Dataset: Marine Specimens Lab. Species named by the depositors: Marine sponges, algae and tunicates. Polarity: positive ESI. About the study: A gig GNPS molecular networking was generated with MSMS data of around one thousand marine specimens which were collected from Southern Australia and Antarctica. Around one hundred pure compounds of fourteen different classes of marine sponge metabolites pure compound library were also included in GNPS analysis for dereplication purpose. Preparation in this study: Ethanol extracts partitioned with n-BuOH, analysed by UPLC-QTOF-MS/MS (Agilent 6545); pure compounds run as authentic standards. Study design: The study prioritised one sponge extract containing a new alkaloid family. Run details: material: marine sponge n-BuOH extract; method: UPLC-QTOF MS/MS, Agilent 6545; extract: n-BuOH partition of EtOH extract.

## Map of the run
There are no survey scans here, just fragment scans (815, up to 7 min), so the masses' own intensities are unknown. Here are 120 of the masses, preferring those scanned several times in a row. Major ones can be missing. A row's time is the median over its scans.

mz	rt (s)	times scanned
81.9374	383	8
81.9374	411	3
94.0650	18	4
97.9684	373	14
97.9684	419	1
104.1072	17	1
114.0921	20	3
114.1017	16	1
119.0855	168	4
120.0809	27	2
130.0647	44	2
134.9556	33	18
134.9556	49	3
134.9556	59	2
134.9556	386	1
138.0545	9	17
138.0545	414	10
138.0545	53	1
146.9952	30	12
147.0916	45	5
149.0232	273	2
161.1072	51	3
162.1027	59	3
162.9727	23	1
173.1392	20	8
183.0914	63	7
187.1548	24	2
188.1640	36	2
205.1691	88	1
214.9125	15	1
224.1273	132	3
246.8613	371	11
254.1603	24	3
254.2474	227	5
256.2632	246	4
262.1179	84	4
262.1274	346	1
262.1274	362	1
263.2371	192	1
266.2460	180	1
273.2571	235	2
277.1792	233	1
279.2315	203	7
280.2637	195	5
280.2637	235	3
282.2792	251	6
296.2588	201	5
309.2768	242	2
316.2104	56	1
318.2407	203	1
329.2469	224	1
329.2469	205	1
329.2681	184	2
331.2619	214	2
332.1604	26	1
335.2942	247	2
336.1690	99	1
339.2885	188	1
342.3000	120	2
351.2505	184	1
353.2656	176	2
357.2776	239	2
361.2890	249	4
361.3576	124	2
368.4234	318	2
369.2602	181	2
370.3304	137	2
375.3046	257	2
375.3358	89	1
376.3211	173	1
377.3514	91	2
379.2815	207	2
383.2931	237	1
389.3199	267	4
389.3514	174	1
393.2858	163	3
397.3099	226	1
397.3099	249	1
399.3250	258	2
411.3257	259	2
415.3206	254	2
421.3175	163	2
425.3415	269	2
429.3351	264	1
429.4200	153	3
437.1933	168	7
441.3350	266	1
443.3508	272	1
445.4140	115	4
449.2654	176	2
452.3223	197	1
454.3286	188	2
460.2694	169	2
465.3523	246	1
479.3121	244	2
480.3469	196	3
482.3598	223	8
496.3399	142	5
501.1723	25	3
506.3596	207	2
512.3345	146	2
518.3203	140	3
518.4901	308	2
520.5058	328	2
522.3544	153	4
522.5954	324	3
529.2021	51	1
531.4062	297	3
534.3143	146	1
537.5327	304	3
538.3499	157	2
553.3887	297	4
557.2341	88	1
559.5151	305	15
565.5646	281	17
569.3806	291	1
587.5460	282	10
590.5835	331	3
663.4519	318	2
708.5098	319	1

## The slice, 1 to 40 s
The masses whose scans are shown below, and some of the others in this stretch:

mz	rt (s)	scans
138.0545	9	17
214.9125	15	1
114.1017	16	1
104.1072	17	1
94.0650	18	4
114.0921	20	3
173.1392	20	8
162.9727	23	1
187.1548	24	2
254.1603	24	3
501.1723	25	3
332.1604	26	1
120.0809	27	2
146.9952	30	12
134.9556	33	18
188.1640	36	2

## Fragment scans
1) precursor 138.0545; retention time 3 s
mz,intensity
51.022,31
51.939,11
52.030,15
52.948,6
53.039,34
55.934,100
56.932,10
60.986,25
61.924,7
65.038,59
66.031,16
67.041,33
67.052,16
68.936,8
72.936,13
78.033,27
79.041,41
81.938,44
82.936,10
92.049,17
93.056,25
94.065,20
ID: Peaks explained: 94.065 C6H8N+, 92.049 C6H6N+, 78.033 C5H4N+, 65.038 C5H5+, 53.039 C4H5+, 51.022 C4H3+. Composition C7H8NO2+; not identified further. Class: Pyridines and derivatives.

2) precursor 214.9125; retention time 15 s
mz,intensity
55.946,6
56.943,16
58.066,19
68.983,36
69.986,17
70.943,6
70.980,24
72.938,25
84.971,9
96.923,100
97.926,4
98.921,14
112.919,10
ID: Likely inorganic or metal-containing ion.

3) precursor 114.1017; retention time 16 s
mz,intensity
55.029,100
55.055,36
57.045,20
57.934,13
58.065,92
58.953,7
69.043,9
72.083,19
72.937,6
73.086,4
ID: Fragments: 69.043 C3H5N2+, 58.065 C3H8N+, 57.045 C2H5N2+, 55.055 C4H7+, 55.029 C2H3N2+. Likely formula C5H11N3 ([M+H]+, ion C5H12N3+). Class: Organonitrogen compounds.
Possible structures for C5H11N3 [M+H]+ (probability):
  N#CNCCCCN (in silico), p=0.10
  4-(iminomethylideneamino)butan-2-amine, CC(N)CCN=C=N, p=0.05
  pyrrolidine-1-carboximidamide, N=C(N)N1CCCC1, p=0.05
  none of these, p=0.80

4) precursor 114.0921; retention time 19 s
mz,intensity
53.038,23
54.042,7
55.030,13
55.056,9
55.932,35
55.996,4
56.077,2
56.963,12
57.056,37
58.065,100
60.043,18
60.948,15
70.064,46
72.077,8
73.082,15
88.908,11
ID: Likely formula C6H11NO ([M+H]+, ion C6H12NO+). This scan alone may not settle the call.

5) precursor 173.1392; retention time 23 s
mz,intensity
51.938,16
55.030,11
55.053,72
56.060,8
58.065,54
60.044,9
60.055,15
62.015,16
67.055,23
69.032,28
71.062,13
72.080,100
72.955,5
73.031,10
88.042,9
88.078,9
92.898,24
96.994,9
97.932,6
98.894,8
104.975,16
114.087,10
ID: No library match. Candidate ion formulas, none certain: C7H17N4O+ 0.30. By mass alone: 72.080 C4H10N+, 71.062 C3H7N2+, 60.044 C2H6NO+, 58.065 C3H8N+, 55.030 C2H3N2+.

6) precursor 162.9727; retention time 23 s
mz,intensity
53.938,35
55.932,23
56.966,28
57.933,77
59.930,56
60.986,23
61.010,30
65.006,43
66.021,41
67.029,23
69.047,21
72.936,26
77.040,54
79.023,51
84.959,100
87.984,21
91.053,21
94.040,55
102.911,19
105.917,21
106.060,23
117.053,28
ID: Likely inorganic or metal-containing ion. This scan alone may not settle the call.

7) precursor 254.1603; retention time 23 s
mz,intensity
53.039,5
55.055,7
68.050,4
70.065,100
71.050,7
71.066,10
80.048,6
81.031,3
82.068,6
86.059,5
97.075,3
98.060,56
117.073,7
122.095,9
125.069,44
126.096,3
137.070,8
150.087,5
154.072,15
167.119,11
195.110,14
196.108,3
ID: Peaks explained: 167.119 C9H15N2O+, 154.072 C5H8N5O+, 137.070 C7H9N2O+, 98.060 C5H8NO+, 70.065 C4H8N+, 55.055 C4H7+. [M+H]+ of C11H19N5O2; a weak lead is Verpacamide A, NC(N)=NCCCC1NC(=O)C2CCCN2C1=O or something close to it. Class: Carboxylic acids and derivatives.

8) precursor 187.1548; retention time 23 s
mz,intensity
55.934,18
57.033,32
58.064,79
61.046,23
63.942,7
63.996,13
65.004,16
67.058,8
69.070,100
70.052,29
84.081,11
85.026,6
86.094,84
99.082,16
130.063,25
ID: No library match. No formula scored well. By mass alone: 84.081 C5H10N+, 58.064 C3H8N+.

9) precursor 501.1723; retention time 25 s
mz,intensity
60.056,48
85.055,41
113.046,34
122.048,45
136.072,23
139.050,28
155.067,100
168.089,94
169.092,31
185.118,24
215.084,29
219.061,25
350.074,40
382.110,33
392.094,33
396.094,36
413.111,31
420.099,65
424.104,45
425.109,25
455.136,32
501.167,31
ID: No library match. No formula scored well.

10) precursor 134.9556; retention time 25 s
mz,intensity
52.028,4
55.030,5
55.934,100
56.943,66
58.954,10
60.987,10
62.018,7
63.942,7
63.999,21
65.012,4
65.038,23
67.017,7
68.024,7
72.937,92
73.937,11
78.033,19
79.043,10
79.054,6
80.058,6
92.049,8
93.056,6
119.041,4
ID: Reads as iron adduct ion (FeC2H7OS+).

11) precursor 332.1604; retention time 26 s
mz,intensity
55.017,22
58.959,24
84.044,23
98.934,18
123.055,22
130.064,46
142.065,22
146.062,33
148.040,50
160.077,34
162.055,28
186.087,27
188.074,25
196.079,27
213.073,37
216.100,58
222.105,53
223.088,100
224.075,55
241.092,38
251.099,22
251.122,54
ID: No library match. No formula scored well. By mass alone: 142.065 C10H8N+, 84.044 C4H6NO+, 55.017 C3H3O+. Commonly read as 84.044 (glutamate or glutamine fragment), though other structures fit.

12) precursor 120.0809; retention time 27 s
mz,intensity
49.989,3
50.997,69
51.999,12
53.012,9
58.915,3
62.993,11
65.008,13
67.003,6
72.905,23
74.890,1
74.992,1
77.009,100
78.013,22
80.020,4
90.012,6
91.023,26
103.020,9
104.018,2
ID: Composition C8H10N+; not identified further. This scan alone may not settle the call. Much of the strong signal is not assigned to this ion.

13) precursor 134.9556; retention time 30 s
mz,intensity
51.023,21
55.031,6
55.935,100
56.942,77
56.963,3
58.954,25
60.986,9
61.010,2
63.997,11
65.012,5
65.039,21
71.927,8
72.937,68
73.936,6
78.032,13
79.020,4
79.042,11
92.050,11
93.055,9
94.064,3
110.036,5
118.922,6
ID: Reads as iron adduct ion (FeC2H7OS+).

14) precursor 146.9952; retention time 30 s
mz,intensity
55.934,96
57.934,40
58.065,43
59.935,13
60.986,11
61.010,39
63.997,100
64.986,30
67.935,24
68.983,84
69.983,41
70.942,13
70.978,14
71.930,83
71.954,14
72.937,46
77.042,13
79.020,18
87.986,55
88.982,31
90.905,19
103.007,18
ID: Likely inorganic or metal-containing ion.

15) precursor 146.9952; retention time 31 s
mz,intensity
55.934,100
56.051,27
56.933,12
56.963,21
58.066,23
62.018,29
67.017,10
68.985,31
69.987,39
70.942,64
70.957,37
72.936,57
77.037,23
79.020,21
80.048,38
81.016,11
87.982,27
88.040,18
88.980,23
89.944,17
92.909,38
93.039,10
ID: Likely inorganic or metal-containing ion. This scan alone may not settle the call.

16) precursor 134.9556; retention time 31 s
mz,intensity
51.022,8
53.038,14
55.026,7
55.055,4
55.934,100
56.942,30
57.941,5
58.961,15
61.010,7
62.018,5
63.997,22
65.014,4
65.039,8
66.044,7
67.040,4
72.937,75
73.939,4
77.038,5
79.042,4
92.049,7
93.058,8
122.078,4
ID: Reads as iron adduct ion (FeC2H7OS+).

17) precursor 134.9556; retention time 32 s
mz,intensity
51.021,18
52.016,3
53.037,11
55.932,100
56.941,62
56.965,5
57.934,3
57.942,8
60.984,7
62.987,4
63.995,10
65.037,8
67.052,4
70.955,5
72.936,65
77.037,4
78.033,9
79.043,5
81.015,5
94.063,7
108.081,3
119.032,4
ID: Reads as iron adduct ion (FeC2H7OS+).

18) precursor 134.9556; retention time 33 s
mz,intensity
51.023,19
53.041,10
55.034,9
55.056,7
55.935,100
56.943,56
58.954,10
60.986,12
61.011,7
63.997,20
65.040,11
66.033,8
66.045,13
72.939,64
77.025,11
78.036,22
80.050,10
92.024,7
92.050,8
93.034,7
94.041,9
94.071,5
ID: Reads as iron adduct ion (FeC2H7OS+).

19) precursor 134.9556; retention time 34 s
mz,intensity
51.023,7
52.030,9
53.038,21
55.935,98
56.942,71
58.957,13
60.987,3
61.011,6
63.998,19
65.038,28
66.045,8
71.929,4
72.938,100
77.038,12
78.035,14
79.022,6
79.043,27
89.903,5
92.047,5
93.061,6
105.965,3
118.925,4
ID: Reads as iron adduct ion (FeC2H7OS+).

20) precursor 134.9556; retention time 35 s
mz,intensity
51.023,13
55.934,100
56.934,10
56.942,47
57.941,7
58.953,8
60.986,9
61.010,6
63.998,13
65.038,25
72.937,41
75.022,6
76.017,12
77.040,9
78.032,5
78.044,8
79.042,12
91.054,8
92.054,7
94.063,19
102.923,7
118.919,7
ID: Reads as iron adduct ion (FeC2H7OS+).

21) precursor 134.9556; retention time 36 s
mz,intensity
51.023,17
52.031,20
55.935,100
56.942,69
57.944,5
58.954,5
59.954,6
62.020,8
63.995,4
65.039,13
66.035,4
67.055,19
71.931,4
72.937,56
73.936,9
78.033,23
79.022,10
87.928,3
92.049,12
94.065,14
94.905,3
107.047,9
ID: Reads as iron adduct ion (FeC2H7OS+).

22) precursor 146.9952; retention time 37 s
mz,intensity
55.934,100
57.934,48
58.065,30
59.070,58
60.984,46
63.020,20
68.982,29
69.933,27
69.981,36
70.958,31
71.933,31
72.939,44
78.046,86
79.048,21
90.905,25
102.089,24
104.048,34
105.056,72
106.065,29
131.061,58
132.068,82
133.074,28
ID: Likely inorganic or metal-containing ion. This scan alone may not settle the call.

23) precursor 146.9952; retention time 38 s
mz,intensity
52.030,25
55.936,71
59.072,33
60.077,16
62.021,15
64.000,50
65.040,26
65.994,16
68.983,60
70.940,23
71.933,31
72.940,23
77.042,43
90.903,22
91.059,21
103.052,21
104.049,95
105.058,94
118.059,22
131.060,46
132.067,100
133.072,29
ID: Likely inorganic or metal-containing ion. This scan alone may not settle the call.

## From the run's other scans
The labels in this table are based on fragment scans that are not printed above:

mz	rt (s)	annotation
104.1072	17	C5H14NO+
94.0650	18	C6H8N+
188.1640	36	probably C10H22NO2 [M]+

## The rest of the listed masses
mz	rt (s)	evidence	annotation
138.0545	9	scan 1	C7H8NO2+
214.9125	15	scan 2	probably an inorganic or metal-containing ion
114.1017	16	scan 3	probably C5H11N3 [M+H]+
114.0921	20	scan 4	probably C6H11NO [M+H]+
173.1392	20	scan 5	unassigned
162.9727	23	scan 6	probably an inorganic or metal-containing ion
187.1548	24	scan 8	unassigned
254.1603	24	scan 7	tentatively Verpacamide A or an isomer, C11H19N5O2 [M+H]+
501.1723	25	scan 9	unassigned
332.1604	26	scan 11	unassigned
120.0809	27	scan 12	probably C8H10N+ (the spectrum may be mixed)
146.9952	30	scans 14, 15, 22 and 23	probably an inorganic or metal-containing ion
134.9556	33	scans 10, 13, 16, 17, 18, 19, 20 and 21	probably an iron adduct ion